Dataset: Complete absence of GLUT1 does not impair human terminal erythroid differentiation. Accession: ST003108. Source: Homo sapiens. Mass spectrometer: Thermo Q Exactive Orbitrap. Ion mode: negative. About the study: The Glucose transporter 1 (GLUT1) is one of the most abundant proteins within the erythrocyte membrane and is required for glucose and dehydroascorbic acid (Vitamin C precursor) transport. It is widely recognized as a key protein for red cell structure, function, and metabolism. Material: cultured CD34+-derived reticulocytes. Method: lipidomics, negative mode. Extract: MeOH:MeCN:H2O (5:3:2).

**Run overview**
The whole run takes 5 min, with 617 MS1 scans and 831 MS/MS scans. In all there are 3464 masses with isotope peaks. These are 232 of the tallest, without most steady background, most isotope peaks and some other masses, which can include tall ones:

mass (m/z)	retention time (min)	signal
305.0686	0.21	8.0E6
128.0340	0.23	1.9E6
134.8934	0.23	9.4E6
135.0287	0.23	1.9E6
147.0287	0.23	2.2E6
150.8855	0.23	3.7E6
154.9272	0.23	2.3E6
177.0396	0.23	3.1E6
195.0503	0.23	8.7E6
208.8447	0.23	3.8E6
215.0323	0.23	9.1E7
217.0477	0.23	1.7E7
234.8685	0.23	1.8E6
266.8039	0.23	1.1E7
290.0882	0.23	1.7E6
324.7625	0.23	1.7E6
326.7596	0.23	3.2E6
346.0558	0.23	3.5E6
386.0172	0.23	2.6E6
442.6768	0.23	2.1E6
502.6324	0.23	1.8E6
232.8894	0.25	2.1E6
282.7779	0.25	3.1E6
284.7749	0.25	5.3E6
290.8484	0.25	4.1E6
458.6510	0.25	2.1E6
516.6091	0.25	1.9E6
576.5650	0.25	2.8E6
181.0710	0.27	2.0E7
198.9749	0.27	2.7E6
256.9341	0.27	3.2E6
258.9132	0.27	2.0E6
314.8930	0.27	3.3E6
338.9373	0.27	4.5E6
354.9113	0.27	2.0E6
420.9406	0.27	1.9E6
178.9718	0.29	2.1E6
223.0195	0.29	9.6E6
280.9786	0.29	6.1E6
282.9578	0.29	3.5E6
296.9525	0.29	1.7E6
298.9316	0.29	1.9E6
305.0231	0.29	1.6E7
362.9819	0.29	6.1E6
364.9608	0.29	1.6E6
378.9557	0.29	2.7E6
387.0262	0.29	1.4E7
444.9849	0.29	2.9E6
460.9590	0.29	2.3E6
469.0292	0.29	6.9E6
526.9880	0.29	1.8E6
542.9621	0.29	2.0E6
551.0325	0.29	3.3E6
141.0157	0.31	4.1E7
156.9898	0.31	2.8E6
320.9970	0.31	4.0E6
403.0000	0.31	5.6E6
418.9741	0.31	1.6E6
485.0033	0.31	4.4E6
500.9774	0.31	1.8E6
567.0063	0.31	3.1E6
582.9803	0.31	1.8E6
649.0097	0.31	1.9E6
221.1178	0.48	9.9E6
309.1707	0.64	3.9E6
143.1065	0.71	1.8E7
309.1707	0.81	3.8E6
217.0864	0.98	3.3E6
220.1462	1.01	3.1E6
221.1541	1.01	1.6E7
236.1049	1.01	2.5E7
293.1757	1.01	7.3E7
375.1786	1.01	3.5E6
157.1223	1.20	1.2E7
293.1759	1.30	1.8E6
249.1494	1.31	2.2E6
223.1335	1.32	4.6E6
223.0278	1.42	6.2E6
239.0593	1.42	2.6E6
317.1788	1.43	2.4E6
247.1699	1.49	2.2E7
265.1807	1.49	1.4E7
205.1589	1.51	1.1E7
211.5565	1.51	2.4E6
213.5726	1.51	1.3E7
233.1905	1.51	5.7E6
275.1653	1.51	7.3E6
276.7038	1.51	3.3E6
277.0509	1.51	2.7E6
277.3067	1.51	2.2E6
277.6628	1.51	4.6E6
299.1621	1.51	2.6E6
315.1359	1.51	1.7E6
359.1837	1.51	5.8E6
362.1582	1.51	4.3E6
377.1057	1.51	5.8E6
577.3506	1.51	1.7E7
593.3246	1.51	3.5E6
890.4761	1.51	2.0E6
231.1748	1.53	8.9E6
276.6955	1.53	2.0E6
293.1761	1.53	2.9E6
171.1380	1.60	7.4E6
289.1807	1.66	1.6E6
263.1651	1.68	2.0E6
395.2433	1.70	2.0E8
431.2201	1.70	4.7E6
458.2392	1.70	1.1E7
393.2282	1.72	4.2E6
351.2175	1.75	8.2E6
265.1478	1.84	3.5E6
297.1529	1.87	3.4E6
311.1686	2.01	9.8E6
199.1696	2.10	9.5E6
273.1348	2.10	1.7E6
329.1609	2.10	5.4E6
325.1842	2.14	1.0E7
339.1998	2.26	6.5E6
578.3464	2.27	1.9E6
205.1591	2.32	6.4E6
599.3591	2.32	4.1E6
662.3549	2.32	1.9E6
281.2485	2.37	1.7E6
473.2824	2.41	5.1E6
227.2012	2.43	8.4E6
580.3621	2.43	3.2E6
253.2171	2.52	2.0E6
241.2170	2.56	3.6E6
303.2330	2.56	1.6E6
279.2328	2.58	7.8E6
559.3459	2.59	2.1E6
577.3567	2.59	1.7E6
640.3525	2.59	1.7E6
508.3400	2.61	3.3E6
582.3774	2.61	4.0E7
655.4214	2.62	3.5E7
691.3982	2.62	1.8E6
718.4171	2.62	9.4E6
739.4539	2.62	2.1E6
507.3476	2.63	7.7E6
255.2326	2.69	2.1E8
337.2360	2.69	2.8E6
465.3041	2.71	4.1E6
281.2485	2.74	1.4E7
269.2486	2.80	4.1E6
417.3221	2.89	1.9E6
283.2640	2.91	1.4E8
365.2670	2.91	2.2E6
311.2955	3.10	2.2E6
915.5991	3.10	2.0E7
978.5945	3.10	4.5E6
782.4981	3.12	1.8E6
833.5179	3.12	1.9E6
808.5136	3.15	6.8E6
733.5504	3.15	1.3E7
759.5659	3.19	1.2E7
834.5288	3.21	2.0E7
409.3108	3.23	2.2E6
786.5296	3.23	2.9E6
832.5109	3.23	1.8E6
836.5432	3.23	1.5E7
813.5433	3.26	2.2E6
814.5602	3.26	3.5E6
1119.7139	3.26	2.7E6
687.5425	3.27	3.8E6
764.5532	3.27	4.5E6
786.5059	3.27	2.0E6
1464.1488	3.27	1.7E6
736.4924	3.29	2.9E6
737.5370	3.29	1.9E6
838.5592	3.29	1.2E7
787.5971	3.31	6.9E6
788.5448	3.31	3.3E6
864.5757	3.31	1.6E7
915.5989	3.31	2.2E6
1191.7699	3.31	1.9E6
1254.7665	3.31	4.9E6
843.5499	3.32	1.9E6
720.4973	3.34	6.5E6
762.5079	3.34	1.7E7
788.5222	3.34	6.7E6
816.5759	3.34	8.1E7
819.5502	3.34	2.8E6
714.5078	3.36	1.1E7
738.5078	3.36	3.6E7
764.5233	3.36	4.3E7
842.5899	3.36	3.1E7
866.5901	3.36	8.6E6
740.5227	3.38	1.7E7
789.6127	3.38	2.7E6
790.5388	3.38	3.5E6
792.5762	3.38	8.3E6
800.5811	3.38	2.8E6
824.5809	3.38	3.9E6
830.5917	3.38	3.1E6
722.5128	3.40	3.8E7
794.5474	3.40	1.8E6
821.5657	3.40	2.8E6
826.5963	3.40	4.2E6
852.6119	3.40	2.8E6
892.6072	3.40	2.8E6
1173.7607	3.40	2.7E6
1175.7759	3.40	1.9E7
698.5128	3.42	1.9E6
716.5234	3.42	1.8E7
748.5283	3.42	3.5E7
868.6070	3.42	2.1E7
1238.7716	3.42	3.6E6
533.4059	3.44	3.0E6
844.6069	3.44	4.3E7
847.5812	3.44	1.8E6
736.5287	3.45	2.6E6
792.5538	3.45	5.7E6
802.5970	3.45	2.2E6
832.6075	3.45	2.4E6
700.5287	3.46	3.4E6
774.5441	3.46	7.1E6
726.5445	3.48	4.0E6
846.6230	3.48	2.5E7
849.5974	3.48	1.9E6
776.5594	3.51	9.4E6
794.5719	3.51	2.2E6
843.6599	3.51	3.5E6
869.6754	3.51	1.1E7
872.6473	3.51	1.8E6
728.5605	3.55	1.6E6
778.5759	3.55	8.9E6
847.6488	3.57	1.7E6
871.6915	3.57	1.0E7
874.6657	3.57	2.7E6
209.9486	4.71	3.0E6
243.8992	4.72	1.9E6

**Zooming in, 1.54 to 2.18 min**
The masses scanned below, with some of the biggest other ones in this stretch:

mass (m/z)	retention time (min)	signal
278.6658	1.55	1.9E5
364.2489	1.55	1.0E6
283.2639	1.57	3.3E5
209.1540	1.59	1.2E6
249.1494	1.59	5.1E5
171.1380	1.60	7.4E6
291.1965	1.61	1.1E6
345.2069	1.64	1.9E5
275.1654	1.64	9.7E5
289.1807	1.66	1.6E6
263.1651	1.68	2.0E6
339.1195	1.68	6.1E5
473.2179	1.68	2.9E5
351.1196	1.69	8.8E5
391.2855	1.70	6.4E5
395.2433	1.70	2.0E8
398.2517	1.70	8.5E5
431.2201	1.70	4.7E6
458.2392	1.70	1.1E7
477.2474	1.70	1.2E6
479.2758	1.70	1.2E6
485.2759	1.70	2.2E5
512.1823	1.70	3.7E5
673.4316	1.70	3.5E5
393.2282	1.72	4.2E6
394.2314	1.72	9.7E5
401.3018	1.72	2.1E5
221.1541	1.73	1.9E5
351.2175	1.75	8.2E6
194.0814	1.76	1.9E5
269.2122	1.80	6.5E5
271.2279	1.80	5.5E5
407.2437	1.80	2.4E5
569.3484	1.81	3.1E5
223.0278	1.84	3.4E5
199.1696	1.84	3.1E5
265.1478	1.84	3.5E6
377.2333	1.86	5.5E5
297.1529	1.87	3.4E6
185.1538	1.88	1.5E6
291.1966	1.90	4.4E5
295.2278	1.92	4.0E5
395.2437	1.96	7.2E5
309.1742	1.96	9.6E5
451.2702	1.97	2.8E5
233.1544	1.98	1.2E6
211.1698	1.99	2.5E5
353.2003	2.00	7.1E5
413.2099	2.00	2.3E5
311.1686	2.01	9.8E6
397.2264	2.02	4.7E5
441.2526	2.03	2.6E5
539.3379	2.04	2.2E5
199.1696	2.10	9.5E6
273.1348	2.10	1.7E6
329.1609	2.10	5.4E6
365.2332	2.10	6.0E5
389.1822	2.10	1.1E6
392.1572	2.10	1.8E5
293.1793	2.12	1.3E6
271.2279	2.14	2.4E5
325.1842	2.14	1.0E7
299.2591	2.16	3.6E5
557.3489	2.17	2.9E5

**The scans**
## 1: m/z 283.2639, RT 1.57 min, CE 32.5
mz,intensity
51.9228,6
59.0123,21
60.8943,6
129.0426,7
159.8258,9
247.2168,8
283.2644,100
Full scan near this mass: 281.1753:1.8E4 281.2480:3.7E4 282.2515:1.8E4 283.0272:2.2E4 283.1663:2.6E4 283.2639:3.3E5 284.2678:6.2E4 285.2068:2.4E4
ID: Ion formula probably C18H35O2-. A better scan would help confirm this.

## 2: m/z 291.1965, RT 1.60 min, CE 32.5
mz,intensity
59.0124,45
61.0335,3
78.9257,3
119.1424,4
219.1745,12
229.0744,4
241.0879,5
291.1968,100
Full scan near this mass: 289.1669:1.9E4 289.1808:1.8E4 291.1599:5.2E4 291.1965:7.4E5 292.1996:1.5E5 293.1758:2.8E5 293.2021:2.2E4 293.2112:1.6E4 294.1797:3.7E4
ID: Ion formula probably C18H27O3-.

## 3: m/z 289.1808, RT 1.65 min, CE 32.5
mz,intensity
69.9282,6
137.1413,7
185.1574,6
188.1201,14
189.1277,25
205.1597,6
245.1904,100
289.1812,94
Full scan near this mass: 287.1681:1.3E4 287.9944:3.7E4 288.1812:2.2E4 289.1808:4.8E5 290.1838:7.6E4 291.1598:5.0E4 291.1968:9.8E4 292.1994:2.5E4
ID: C18H25O3-; most likely C18H26O3 as [M-H]-. No structure assigned. (p = 0.97).
Possible structures for C18H26O3 [M-H]- (probability):
  CC(C)(C)CC1=CC(=CC(=O)O)C=C(CC(C)(C)C)C1=O, p=5%
  4-(3,5-ditert-butyl-4-hydroxyphenyl)but-3-enoic acid, CC(C)(C)c1cc(C=CCC(=O)O)cc(C(C)(C)C)c1O, p=4%
  CCC(C(=O)O)=C1C=C(C(C)(C)C)C(=O)C(C(C)(C)C)=C1, p=3%
  not listed, p=88%
Peaks:
  289.1812 = C18H25O3- (precursor)
  245.1904 = C17H25O- (CO2 lost)
  205.1597 = C14H21O- (C4H4O2 lost)
  189.1277 = C13H17O-
  188.1201 = C13H16O-•

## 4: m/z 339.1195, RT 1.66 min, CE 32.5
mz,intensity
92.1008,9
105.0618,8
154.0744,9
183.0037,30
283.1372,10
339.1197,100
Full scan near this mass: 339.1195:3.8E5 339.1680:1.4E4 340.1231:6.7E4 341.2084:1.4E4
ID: Ion formula probably C15H19N2O7-. A better scan would help confirm this. (p = 0.82).
Possible structures for C15H20N2O7 [M-H]- (probability):
  (2,4-dinitrophenyl) octyl carbonate, CCCCCCCCOC(=O)Oc1ccc([N+](=O)[O-])cc1[N+](=O)[O-], p=16%
  octyl 4-hydroxy-3,5-dinitrobenzoate, CCCCCCCCOC(=O)c1cc([N+](=O)[O-])c(O)c([N+](=O)[O-])c1, p=3%
  not listed, p=81%
Peaks:
  339.1197 = C15H19N2O7- (precursor)
  154.0744 = C7H10N2O2-•

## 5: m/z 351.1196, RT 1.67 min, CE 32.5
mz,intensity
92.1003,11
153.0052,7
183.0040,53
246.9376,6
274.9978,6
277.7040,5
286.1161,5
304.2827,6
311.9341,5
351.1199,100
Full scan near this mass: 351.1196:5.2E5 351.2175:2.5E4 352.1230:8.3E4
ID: Ranked ion formulas (unconfirmed): C16H19N2O7-, score 0.60. Top candidate: [M-H]- of C16H20N2O7.

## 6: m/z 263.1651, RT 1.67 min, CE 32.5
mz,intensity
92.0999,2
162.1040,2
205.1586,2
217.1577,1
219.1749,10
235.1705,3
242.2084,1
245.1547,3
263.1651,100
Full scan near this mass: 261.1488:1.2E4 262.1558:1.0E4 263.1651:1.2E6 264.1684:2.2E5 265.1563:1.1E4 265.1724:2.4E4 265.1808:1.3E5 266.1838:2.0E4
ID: Ion formula C16H23O3-; adduct and structure open. (p = 1.00).
Peaks:
  263.1651 = C16H23O3- (precursor)
  245.1547 = C16H21O2- (H2O lost)
  235.1705 = C15H23O2- (CO lost)
  219.1749 = C15H23O- (CO2 lost)
  205.1586 = C14H21O- (C2H2O2 lost)
  162.1040 = C11H14O-•

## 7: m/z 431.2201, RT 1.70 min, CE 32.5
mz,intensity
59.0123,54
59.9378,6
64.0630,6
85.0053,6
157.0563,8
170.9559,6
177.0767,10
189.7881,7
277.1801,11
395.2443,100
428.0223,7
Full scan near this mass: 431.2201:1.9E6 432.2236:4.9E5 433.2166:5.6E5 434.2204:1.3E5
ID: Ion formula C22H36ClO6-; adduct and structure open. Another ion of the same compound would help confirm this.

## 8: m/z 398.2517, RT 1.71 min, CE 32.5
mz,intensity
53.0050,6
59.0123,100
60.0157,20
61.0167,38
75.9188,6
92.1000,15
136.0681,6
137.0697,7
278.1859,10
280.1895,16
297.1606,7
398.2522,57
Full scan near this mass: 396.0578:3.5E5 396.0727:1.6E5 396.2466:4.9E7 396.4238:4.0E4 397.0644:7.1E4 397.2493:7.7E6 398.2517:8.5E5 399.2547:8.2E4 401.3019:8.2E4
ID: Unassigned.

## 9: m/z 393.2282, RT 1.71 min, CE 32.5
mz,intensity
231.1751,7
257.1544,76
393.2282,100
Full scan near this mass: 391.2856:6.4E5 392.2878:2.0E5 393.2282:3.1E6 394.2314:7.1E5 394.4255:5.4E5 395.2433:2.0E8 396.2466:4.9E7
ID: C22H33O6-; most likely C22H34O6 as [M-H]-. No structure assigned. (p = 0.98). Class: Cinnamic acids and derivatives.
Possible structures for C22H34O6 [M-H]- (probability):
  CC(C)(C)c1cc(C=CC(=O)OCC(CO)(CO)CO)cc(C(C)(C)C)c1O (in silico), p=22%
  not listed, p=78%
Peaks:
  393.2282 = C22H33O6- (precursor)
  257.1544 = C17H21O2-
  231.1751 = C16H23O-

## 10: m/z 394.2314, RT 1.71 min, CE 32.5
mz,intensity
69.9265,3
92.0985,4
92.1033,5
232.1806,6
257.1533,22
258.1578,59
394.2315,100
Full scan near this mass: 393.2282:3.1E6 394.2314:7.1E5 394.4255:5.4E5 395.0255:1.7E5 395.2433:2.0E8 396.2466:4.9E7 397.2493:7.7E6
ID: Ion formula C22H33O6-; adduct and structure open. What was isolated is the M+1 isotope of that ion.

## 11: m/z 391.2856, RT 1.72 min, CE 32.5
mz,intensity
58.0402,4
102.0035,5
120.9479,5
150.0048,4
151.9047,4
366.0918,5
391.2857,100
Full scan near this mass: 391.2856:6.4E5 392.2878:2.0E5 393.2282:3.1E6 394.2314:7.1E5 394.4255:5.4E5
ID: Ion formula probably C24H39O4-. A better scan would help confirm this.

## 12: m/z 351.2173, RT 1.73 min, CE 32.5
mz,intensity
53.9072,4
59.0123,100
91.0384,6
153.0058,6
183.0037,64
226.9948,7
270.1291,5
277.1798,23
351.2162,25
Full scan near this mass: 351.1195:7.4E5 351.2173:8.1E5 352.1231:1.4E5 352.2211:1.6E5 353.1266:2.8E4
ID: Ion formula probably C20H31O5-. Some main peaks are unassigned, so the spectrum may be mixed.

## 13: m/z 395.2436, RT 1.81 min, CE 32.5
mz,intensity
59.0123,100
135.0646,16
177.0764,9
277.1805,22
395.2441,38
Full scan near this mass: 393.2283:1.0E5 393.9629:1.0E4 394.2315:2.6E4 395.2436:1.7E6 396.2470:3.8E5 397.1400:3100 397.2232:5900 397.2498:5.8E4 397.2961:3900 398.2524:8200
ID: Elutes with scan 7, and the two masses fit one molecule, C22H36O6, as [M+Cl]- there and [M-H]- here. The ion is then C22H35O6-.

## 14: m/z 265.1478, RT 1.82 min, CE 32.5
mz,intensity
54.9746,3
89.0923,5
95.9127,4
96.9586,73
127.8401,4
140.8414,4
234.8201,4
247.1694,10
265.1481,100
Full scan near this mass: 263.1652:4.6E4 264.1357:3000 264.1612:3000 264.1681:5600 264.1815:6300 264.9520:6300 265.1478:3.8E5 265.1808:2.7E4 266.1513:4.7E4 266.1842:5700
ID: Ion formula probably C12H25O4S-.

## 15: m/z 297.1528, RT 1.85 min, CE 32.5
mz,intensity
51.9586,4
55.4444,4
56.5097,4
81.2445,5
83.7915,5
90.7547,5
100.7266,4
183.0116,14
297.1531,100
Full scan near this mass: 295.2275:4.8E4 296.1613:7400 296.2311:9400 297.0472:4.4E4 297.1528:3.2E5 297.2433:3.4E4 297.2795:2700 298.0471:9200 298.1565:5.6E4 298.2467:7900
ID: Ion formula probably C16H25O3S-. A better scan would help confirm this.

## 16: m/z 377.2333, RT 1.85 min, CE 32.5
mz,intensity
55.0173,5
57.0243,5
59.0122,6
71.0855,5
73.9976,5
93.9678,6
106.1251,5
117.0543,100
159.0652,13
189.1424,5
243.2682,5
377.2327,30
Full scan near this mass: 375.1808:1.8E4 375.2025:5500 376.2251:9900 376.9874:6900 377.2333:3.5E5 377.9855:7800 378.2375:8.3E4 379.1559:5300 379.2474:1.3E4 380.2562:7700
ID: Ion formula probably C22H33O5-.

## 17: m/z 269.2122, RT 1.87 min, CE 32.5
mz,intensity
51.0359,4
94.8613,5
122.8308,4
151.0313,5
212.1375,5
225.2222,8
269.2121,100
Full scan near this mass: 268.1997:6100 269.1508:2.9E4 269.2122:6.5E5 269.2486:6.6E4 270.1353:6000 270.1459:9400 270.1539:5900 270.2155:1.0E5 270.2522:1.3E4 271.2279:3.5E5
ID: Ion formula probably C16H29O3-.

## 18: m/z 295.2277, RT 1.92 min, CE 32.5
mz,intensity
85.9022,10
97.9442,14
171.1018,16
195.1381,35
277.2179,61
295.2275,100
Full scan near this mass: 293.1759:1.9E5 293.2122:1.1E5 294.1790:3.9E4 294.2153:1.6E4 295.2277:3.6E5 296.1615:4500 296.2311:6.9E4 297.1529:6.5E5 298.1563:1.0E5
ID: Ion formula C18H31O3-; adduct and structure open. A better scan would help confirm this.

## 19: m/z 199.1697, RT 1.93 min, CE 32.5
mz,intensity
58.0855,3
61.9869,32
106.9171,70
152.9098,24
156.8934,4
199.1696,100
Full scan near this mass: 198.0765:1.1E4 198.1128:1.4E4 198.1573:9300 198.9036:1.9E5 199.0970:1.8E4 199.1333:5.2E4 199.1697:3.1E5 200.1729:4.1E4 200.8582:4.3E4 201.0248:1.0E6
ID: Ion formula probably C12H23O2-. Some main peaks are unassigned, so the spectrum may be mixed.

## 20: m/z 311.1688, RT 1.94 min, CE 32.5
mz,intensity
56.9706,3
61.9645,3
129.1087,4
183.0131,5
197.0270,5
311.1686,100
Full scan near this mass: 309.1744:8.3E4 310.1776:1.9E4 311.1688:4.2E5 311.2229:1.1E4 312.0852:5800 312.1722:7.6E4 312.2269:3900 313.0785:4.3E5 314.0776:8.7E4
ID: Ion formula probably C17H27O3S-. A better scan would help confirm this.

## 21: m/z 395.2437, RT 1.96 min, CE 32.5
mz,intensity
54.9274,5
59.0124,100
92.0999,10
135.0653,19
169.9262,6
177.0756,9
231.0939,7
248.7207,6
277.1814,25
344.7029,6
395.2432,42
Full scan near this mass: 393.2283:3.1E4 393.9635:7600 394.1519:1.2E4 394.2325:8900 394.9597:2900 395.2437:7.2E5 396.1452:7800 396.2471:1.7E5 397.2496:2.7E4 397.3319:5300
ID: Ion formula probably C22H35O6-. Another ion of the same compound would help confirm this.

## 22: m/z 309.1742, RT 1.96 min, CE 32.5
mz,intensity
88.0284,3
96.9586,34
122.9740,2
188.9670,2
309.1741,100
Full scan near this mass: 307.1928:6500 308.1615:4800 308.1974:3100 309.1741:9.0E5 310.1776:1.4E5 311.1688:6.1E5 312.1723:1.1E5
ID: Ion formula probably C14H29O5S-. A better scan would help confirm this.

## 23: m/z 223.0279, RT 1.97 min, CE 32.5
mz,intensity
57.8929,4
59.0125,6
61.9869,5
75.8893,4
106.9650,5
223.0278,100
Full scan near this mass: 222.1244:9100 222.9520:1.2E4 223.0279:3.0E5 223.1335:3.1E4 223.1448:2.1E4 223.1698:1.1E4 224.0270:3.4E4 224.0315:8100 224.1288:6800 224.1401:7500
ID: Likely inorganic or metal-containing ion. (p = 0.65)

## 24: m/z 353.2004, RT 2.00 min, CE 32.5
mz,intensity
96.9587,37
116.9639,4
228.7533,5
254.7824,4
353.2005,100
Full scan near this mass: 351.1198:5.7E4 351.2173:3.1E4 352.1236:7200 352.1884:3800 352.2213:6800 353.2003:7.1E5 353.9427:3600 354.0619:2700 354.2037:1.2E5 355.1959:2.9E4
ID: Ion formula probably C16H33O6S-. A better scan would help confirm this.

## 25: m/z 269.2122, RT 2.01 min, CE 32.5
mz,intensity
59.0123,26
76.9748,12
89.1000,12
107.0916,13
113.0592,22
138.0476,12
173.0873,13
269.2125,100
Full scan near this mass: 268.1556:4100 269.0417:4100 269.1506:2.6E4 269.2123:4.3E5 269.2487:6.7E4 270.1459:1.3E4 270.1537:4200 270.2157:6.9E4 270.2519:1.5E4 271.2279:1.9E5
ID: Ion formula C16H29O3-; adduct and structure open. A better scan would help confirm this.

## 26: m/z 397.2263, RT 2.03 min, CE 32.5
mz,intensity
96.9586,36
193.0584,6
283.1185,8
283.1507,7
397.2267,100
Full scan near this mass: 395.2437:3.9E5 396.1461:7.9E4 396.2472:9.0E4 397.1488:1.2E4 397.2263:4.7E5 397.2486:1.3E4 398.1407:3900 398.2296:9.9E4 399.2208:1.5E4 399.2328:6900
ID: Ion formula C18H37O7S-; adduct and structure open. A better scan would help confirm this.

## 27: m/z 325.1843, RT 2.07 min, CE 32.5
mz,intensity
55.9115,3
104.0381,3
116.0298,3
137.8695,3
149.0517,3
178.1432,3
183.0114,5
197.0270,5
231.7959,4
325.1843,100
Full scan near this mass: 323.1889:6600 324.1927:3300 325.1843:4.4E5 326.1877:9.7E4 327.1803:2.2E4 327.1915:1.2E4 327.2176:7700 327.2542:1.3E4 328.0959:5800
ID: Ion formula probably C18H29O3S-.

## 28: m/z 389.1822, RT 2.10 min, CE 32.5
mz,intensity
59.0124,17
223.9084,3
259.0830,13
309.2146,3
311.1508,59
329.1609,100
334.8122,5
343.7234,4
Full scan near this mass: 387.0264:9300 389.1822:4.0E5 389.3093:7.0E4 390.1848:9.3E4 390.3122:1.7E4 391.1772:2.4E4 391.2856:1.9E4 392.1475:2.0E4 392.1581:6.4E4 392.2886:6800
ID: Losses from the precursor: C2H4O2 to 329.1609. Ranked ion formulas (unconfirmed): C19H25N4O5-, score 0.11.

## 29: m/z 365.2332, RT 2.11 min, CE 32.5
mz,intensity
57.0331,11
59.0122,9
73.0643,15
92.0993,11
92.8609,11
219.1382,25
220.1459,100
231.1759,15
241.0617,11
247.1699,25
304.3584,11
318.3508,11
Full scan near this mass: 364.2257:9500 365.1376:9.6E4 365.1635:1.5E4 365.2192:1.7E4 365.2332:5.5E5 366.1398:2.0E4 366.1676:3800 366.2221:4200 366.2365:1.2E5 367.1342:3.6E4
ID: Ranked ion formulas (unconfirmed): C21H33O5-, score 0.84. Top candidate: [M-H]- of C21H34O5. If C21H33O5-: assigned product ions: 247.1699 C16H23O2-, 219.1382 C14H19O2-.

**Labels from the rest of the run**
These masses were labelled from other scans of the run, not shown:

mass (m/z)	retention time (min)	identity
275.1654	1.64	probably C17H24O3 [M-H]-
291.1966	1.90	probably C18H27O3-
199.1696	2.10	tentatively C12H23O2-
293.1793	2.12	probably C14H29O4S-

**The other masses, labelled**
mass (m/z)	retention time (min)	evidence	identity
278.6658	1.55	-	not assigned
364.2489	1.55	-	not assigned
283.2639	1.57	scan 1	tentatively C18H35O2-
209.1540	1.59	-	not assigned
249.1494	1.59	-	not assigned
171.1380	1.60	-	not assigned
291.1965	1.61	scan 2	tentatively C18H27O3-
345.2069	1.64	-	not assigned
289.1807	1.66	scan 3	probably C18H26O3 [M-H]-
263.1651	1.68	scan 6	C16H23O3-
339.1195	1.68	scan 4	tentatively C15H19N2O7-
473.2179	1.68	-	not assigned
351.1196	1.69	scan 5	not assigned
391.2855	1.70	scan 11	tentatively C24H39O4-
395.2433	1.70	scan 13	tentatively C22H35O6- (the spectrum may be mixed), which with 431.2201, 458.2392 and 477.2474 fits [M-H]- of C22H36O6
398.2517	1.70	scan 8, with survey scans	probably an isotope peak of 395.2433
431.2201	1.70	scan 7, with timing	probably [M+Cl]- of the molecule that gives 395.2433 (tentatively C22H36O6)
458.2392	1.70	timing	probably [M+NO3]- of the molecule that gives 395.2433 (tentatively C22H36O6)
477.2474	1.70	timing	probably [M-H+CH3COONa]- of the molecule that gives 395.2433 (tentatively C22H36O6)
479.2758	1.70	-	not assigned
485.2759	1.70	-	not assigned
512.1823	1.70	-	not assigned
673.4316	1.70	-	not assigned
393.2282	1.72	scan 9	probably C22H34O6 [M-H]-
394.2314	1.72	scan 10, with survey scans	probably an isotope peak of 393.2282
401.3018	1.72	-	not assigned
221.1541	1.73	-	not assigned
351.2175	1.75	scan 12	tentatively C20H31O5- (the spectrum may be mixed)
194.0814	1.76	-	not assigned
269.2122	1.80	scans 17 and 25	tentatively C16H29O3-
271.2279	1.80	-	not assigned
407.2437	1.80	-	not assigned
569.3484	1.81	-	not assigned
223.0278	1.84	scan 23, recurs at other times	probably an inorganic or metal-containing ion (perhaps background, or a peak's tail)
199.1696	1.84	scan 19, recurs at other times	tentatively C12H23O2- (the spectrum may be mixed) (perhaps background, or a peak's tail)
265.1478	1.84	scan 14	tentatively C12H25O4S-
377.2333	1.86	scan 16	tentatively C22H33O5-
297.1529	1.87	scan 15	tentatively C16H25O3S-
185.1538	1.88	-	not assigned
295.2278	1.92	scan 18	probably C18H31O3-
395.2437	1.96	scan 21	tentatively C22H35O6-
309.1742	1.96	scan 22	tentatively C14H29O5S-
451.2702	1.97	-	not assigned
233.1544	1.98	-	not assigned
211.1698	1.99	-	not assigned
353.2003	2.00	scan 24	tentatively C16H33O6S-
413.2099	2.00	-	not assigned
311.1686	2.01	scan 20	tentatively C17H27O3S-
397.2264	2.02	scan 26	probably C18H37O7S-
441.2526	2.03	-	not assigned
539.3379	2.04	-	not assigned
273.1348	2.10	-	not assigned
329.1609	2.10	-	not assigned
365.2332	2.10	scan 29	not assigned
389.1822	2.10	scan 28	not assigned
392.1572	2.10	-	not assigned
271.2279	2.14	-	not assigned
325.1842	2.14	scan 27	tentatively C18H29O3S-
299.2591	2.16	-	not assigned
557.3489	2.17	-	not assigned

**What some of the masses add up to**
- At 1.70 min, 4 masses probably come from one molecule, C22H36O6: 395.2433 [M-H]-, 431.2201 [M+Cl]-, 458.2392 [M+NO3]- and 477.2474 [M-H+CH3COONa]-.